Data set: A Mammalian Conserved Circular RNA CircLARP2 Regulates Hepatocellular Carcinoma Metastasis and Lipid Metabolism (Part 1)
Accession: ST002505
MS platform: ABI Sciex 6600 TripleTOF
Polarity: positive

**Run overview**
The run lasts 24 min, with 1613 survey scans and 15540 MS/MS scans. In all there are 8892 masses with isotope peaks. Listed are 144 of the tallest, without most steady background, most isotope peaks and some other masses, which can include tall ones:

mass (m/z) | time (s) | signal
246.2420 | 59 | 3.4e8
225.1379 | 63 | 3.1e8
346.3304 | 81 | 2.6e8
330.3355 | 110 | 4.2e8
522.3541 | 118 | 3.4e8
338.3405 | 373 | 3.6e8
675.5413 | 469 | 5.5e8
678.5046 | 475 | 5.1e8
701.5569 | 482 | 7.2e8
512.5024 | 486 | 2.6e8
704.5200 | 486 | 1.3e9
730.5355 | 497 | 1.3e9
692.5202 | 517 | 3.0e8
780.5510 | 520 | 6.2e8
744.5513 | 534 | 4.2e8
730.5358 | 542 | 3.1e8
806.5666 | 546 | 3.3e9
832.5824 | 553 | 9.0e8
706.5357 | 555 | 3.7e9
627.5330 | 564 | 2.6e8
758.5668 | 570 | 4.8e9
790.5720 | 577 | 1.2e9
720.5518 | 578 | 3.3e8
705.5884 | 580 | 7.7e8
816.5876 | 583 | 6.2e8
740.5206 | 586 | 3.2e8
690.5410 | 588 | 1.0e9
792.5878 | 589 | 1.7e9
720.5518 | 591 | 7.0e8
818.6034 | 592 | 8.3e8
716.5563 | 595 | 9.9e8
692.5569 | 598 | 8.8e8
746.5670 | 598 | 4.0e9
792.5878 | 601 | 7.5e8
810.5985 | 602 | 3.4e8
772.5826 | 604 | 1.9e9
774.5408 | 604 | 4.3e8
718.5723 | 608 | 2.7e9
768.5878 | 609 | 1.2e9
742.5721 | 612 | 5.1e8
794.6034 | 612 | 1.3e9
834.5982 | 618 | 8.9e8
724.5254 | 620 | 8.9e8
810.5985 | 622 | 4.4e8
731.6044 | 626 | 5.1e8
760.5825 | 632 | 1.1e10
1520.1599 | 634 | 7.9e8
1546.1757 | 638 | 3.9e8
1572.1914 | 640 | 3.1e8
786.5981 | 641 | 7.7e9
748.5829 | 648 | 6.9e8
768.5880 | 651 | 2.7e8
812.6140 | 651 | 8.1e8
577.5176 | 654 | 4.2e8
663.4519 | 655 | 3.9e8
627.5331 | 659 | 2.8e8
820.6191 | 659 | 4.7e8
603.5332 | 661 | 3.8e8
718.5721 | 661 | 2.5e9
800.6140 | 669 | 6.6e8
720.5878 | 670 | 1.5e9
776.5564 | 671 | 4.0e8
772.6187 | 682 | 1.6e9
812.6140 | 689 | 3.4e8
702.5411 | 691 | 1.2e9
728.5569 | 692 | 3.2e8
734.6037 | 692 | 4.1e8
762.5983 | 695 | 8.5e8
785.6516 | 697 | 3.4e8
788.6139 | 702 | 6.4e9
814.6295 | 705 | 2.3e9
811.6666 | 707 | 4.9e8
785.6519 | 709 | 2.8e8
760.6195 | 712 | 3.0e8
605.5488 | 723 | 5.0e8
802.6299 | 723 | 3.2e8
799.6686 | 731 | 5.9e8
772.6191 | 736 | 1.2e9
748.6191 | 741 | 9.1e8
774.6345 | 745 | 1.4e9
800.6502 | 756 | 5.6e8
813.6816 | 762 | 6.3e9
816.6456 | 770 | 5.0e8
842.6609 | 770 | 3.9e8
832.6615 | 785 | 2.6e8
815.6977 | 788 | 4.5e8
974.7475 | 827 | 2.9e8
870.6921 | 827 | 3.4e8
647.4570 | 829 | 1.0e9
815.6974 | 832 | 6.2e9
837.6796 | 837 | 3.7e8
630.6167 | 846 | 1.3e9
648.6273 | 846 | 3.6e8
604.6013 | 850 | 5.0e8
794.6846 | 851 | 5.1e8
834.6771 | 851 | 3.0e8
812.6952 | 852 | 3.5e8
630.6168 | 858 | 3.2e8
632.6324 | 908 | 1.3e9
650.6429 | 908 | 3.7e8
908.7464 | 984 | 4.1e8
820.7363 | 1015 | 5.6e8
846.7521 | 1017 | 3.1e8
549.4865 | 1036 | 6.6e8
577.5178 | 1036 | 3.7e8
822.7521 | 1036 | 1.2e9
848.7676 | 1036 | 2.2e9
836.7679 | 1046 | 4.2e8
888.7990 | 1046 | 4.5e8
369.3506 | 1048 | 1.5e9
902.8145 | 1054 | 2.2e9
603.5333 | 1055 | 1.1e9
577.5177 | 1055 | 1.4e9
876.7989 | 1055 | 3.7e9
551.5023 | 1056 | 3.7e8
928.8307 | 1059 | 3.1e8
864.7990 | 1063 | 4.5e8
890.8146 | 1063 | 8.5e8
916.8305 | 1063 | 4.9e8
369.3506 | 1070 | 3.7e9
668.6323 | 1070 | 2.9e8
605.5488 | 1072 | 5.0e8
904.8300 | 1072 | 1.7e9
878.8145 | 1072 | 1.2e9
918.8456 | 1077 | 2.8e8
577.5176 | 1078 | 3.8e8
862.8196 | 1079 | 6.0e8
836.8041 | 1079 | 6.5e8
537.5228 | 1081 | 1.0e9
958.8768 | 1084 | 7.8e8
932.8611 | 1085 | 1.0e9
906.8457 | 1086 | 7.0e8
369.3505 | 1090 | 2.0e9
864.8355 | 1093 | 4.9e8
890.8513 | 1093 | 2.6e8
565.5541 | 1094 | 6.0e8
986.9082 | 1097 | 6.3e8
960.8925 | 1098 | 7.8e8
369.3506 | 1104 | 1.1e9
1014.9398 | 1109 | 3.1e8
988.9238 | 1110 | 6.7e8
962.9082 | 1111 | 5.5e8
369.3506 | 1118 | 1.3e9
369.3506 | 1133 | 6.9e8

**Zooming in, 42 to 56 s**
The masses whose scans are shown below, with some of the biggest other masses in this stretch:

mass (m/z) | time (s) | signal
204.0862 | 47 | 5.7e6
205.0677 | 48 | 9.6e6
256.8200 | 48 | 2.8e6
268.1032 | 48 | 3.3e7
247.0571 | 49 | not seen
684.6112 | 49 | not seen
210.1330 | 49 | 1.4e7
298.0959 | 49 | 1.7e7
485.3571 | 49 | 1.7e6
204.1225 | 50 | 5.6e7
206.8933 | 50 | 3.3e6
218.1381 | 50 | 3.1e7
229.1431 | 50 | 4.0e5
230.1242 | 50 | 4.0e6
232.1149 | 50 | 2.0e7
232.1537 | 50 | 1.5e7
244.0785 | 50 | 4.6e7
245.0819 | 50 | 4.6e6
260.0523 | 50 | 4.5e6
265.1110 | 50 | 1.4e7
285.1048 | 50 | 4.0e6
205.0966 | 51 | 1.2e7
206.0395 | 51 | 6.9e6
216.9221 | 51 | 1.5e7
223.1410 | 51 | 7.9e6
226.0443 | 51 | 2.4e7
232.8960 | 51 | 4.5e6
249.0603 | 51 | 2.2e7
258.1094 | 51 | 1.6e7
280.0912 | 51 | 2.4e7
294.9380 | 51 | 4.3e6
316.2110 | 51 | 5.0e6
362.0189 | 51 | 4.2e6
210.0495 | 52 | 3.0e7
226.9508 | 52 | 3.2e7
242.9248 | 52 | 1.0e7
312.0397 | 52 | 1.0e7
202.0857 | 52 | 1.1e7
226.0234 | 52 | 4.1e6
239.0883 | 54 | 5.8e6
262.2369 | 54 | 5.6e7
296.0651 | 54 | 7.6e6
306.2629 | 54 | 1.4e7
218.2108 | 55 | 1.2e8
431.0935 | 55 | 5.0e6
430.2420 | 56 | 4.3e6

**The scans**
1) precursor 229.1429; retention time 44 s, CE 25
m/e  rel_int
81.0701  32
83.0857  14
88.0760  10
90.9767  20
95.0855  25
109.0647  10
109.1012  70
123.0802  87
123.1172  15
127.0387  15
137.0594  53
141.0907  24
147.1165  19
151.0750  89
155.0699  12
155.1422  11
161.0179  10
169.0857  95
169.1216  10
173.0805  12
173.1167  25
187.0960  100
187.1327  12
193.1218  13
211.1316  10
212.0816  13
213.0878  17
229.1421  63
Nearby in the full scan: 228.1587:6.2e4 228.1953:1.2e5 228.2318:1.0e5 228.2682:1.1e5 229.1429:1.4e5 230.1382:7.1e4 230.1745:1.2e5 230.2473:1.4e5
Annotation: C12H21O4+; most likely C12H20O4 as [M+H]+. No structure assigned.
Peaks:
  m/z 81.0701 C6H9+
  m/z 83.0857 C6H11+
  m/z 95.0855 C7H11+
  m/z 109.0647 C7H9O+
  m/z 109.1012 C8H13+
  m/z 123.0802 C8H11O+
  m/z 123.1172 C9H15+
  m/z 127.0387 C6H7O3+
  m/z 141.0907 C8H13O2+
  m/z 147.1165 C11H15+
  m/z 151.0750 C9H11O2+
  m/z 155.0699 C8H11O3+
  m/z 155.1422 C10H19O+
  m/z 169.0857 C9H13O3+
  m/z 169.1216 C10H17O2+
  m/z 173.0805 C8H13O4+
  m/z 173.1167 C9H17O3+
  m/z 187.0960 C9H15O4+
  m/z 187.1327 C10H19O3+
  m/z 193.1218 C12H17O2+
  m/z 229.1421 C12H21O4+ (precursor)

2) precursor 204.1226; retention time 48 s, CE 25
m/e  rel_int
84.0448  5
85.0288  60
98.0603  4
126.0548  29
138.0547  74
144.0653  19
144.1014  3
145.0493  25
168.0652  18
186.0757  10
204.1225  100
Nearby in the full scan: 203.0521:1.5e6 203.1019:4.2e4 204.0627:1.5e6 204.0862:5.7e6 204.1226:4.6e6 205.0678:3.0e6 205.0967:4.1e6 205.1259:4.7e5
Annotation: Ion formula C9H18NO4+; adduct and structure open.
Ranked candidates for C9H19NO5 [M+H-H2O]+:
  3,4,5,6-tetrahydroxy-2-(propan-2-ylamino)hexanal, CC(C)NC(C=O)C(O)C(O)C(O)CO (0.06)
  6-(hydroxymethyl)-3-(propan-2-ylamino)oxane-2,4,5-triol, CC(C)NC1C(O)OC(CO)C(O)C1O (0.06)
  something else (0.88)
Peaks:
  m/z 84.0448 C4H6NO+
  m/z 85.0288 C4H5O2+
  m/z 98.0603 C5H8NO+
  m/z 126.0548 C6H8NO2+
  m/z 138.0547 C7H8NO2+
  m/z 144.0653 C6H10NO3+
  m/z 144.1014 C7H14NO2+
  m/z 145.0493 C6H9O4+
  m/z 204.1225 C9H18NO4+ (precursor)

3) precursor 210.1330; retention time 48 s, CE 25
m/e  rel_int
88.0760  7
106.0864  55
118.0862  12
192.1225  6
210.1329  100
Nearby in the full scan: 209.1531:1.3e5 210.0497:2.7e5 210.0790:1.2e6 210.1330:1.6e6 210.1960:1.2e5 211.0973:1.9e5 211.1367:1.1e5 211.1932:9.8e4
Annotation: [M+H]+ of C8H19NO5; best candidate, uncertain: bis-tris, OCCN(CCO)C(CO)(CO)CO. Class: Organonitrogen compounds. The spectrum may be mixed.
Ranked candidates for C8H19NO5 [M+H]+:
  bis-tris, OCCN(CCO)C(CO)(CO)CO (0.66)
  something else (0.34)
Peaks:
  m/z 88.0760 C4H10NO+
  m/z 106.0864 C4H12NO2+
  m/z 118.0862 C5H12NO2+
  m/z 192.1225 C8H18NO4+
  m/z 210.1329 C8H20NO5+ (precursor)

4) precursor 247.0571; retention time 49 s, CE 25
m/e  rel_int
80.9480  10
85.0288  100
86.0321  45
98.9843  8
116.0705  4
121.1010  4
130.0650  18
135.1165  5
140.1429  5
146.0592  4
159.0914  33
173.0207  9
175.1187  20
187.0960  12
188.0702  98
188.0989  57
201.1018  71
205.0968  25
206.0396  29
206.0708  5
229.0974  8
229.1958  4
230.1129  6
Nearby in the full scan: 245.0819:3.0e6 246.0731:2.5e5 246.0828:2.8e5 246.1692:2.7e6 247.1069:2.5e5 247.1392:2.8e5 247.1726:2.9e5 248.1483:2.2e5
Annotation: By mass alone: 85.0288 C4H5O2+. No confident formula. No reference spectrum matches.

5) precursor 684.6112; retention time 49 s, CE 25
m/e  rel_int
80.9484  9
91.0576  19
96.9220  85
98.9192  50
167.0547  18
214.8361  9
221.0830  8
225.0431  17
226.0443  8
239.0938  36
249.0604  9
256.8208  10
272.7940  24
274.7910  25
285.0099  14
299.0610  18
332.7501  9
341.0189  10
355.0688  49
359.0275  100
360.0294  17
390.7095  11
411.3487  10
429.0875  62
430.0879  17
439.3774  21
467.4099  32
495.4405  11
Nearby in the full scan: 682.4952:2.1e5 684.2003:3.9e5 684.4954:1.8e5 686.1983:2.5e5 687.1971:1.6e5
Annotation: Reads as siloxane background ion.

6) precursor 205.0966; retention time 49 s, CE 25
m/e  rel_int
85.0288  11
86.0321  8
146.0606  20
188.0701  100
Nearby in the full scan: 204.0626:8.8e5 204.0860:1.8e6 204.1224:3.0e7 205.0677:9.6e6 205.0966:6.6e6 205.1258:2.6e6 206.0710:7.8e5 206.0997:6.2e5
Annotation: [M+H]+ of Tryptophan (C11H12N2O2); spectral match. c1(CC(N)C(=O)O)c[nH]c2ccccc12 The spectrum does not separate it from O=C(O)CNCc1c[nH]c2ccccc12.
Peaks:
  m/z 146.0606 C9H8NO+
  m/z 188.0701 C11H10NO2+

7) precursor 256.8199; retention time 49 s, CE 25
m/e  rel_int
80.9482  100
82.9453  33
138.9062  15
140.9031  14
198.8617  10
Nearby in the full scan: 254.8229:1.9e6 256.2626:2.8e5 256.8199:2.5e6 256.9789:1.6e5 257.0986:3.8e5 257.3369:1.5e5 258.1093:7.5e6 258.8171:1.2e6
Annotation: Reads as inorganic or metal-containing ion.

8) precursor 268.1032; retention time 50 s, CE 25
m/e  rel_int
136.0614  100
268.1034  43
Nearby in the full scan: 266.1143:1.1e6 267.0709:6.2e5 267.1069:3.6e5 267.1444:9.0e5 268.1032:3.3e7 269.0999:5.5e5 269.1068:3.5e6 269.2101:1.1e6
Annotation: Ion formula C10H14N5O4+; adduct and structure open.
Ranked candidates for C10H13N5O4 [M+H]+:
  2-(hydroxymethyl)-5-(2-imino-1H-purin-9-yl)oxolane-3,4-diol, N=c1nc2c(c[nH]1)ncn2C1OC(CO)C(O)C1O (0.12)
  Adenosine, Nc1ncnc2c1ncn2C1OC(CO)C(O)C1O (0.07)
  2-(6-aminopurin-9-yl)-5-methoxyoxolane-3,4-diol, COC1OC(n2cnc3c(N)ncnc32)C(O)C1O (0.07)
  something else (0.74)
Peaks:
  m/z 136.0614 C5H6N5+
  m/z 268.1034 C10H14N5O4+ (precursor)

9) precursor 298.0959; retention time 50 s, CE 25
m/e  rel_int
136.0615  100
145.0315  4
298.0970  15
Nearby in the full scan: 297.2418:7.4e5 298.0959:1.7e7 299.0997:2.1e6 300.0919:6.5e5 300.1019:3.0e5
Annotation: [M+H]+ of C11H15N5O3S: 5'-methylthioadenosine, CSCC1OC(n2cnc3c(N)ncnc32)C(O)C1O. Class: 5'-deoxyribonucleosides.
Ranked candidates for C11H15N5O3S [M+H]+:
  5'-methylthioadenosine, CSCC1OC(n2cnc3c(N)ncnc32)C(O)C1O (0.96)
  something else (0.04)
Peaks:
  m/z 136.0615 C5H6N5+ protonated adenine
  m/z 145.0315 C6H9O2S+
  m/z 298.0970 C11H16N5O3S+ (precursor)

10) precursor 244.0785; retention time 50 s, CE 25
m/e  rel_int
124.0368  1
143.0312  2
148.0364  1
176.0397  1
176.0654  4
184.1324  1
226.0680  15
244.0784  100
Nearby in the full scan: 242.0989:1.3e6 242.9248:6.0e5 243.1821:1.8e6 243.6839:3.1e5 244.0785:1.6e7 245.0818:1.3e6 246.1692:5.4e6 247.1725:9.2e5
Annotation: C8H15NNaO6+; most likely C8H15NO6 as [M+Na]+. No structure assigned. Class: Organooxygen compounds.
Peaks:
  m/z 124.0368 C4H7NNaO2+
  m/z 143.0312 C4H8NaO4+
  m/z 226.0680 C8H13NNaO5+
  m/z 244.0784 C8H15NNaO6+ (precursor)

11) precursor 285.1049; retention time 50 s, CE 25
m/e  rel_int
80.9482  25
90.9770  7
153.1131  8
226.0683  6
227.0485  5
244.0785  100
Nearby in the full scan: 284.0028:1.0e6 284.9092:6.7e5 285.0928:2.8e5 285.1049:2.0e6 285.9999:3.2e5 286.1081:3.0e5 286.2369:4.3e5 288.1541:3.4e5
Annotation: Ion formula C10H18N2NaO6+; adduct and structure open. Another ion of the same compound would help confirm this.
Peaks:
  m/z 226.0683 C8H13NNaO5+
  m/z 244.0785 C8H15NNaO6+

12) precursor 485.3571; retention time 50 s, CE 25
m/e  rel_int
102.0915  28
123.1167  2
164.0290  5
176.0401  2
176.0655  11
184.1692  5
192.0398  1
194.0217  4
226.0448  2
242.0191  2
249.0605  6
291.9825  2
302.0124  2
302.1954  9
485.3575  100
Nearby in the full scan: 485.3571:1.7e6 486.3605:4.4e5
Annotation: Tentatively CC1(C)CC(OC(=O)CCC(=O)OC2CC(C)(C)N(CCO)C(C)(C)C2)CC(C)(C)N1CCO or a related isomer (C26H48N2O6, [M+H]+).
Ranked candidates for C26H48N2O6 [M+H]+:
  CC1(C)CC(OC(=O)CCC(=O)OC2CC(C)(C)N(CCO)C(C)(C)C2)CC(C)(C)N1CCO (0.36)
  CCON1C(C)(C)CC(OC(=O)CCC(=O)OC2CC(C)(C)N(OCC)C(C)(C)C2)CC1(C)C (0.07)
  CC1(C)CC(C(CC(=O)O)(C(=O)O)C2CC(C)(C)N(CCO)C(C)(C)C2)CC(C)(C)N1CCO (0.04)
  CC(O)N1C(C)(C)CC(OC(=O)CCC(=O)OC2CC(C)(C)N(C(C)O)C(C)(C)C2)CC1(C)C (0.03)
  something else (0.50)
Peaks:
  m/z 102.0915 C5H12NO+
  m/z 123.1167 C9H15+
  m/z 184.1692 C11H22NO+
  m/z 194.0217 C9H6O5+•
  m/z 302.1954 C15H28NO5+
  m/z 485.3575 C26H49N2O6+ (precursor)

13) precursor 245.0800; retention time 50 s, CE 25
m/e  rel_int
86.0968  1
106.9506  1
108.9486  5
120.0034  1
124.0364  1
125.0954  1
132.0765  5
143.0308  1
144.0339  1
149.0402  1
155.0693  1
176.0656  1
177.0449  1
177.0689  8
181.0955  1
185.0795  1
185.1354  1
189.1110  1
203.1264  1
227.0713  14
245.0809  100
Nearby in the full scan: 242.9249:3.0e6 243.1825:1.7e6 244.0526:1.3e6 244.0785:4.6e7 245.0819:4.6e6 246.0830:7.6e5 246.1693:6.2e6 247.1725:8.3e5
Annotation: Mass differences fit H2O to 227.0713. By mass alone: 86.0968 C5H12N+. No confident formula. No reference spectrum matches.

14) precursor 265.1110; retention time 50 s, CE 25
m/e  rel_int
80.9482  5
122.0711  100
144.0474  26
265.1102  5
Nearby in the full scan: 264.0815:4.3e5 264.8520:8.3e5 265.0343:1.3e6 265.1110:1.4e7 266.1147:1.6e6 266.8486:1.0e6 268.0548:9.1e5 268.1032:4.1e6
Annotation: Ion formula C12H17N4OS+; adduct and structure open.
Peaks:
  m/z 122.0711 C6H8N3+
  m/z 144.0474 C6H10NOS+
  m/z 265.1102 C12H17N4OS+ (precursor)

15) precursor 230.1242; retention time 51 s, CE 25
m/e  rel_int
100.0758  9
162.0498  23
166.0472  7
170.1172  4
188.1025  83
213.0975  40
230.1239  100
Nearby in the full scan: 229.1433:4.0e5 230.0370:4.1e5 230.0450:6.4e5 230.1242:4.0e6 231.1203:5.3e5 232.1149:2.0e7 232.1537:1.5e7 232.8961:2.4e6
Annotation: Ion formula C8H16N5O3+; adduct and structure open. This scan alone may not settle the call.
Peaks:
  m/z 100.0758 C5H10NO+
  m/z 188.1025 C7H14N3O3+
  m/z 213.0975 C8H13N4O3+
  m/z 230.1239 C8H16N5O3+ (precursor)

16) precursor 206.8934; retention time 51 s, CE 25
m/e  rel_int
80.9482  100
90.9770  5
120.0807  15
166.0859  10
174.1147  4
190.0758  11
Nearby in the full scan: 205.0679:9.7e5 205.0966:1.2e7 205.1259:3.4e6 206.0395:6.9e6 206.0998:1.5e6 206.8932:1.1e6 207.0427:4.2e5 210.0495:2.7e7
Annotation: Reads as salt cluster ion (CHO2Cl2Na4+).

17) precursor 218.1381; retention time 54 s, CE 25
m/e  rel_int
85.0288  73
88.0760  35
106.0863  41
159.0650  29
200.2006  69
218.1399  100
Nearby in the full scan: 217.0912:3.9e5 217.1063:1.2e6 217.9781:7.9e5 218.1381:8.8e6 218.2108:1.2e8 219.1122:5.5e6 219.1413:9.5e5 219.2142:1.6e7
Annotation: Ion formula C10H20NO4+; adduct and structure open.
Peaks:
  m/z 85.0288 C4H5O2+
  m/z 88.0760 C4H10NO+
  m/z 106.0863 C4H12NO2+
  m/z 159.0650 C7H11O4+
  m/z 218.1399 C10H20NO4+ (precursor)

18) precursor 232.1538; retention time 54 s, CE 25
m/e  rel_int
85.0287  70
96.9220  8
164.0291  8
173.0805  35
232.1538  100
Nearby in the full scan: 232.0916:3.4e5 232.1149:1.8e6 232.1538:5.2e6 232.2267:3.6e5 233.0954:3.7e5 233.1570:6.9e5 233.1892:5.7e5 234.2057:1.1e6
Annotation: Level 3: CAR 4:0 | C11H21NO4 | [M+H]+. Branching and the place of the chain on the backbone are not determined.
Peaks:
  m/z 85.0287 C4H5O2+
  m/z 173.0805 C8H13O4+
  m/z 232.1538 C11H22NO4+ (precursor)

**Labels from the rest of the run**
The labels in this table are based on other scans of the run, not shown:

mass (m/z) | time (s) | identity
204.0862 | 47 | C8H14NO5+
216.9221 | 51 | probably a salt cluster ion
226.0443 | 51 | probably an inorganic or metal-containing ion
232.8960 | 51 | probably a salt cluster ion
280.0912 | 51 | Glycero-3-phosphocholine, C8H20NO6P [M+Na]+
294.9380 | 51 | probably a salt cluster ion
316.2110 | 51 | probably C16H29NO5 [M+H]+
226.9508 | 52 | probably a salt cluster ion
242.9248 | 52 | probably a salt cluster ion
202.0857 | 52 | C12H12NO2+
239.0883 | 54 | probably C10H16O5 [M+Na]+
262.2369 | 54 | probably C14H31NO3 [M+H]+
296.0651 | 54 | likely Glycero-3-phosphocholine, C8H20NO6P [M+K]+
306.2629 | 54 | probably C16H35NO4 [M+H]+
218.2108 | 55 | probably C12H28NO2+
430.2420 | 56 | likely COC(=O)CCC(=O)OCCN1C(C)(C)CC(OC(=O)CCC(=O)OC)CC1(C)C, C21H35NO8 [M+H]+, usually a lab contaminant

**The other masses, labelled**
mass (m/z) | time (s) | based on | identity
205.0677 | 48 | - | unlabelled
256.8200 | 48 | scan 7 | probably an inorganic or metal-containing ion
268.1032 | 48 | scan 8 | C10H14N5O4+
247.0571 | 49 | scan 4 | unlabelled
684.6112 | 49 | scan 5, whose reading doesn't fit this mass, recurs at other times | unlabelled (perhaps background, or a peak's tail)
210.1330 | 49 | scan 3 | tentatively bis-tris, C8H19NO5 [M+H]+ (the spectrum may be mixed), usually a lab contaminant
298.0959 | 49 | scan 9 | 5'-methylthioadenosine, C11H15N5O3S [M+H]+
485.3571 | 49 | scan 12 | tentatively CC1(C)CC(OC(=O)CCC(=O)OC2CC(C)(C)N(CCO)C(C)(C)C2)CC(C)(C)N1CCO or an isomer, C26H48N2O6 [M+H]+, usually a lab contaminant
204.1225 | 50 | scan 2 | C9H18NO4+
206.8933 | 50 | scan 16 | probably a salt cluster ion
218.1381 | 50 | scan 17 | C10H20NO4+
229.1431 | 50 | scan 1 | probably C12H20O4 [M+H]+
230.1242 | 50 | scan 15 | probably C8H16N5O3+
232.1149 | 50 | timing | probably [M+Na]+ of the molecule that gives 210.1330 (tentatively bis-tris), usually a lab contaminant
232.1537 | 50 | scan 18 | CAR 4:0, C11H21NO4 [M+H]+
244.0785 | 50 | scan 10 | probably C8H15NO6 [M+Na]+
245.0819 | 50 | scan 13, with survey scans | probably an isotope peak of 244.0785
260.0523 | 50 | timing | probably [M+K]+ of the molecule that gives 244.0785 (C8H15NO6)
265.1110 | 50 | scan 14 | C12H17N4OS+
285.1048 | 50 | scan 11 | probably C10H18N2NaO6+
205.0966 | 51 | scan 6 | putatively Tryptophan or an isomer, C11H12N2O2 [M+H]+
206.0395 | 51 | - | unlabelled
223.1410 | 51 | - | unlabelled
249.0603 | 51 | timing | probably [M+2Na-H]+ of the molecule that gives 205.0966 (putatively Tryptophan or an isomer)
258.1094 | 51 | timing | probably [M+H]+ of the molecule that gives 280.0912 (Glycero-3-phosphocholine)
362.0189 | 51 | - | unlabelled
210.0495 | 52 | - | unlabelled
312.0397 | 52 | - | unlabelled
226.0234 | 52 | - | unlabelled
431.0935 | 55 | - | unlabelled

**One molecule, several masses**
- At 49 s, 2 masses probably come from one molecule, tentatively bis-tris (C8H19NO5), usually a lab contaminant: 210.1330 [M+H]+ and 232.1149 [M+Na]+.
- At 50 s, 2 masses probably come from one molecule, C8H15NO6: 244.0785 [M+Na]+ and 260.0523 [M+K]+.
- At 51 s, 2 masses probably come from one molecule, putatively Tryptophan or an isomer (C11H12N2O2): 205.0966 [M+H]+ and 249.0603 [M+2Na-H]+.
- At 51 s, 2 masses probably come from one molecule, Glycero-3-phosphocholine (C8H20NO6P): 280.0912 [M+Na]+ and 258.1094 [M+H]+.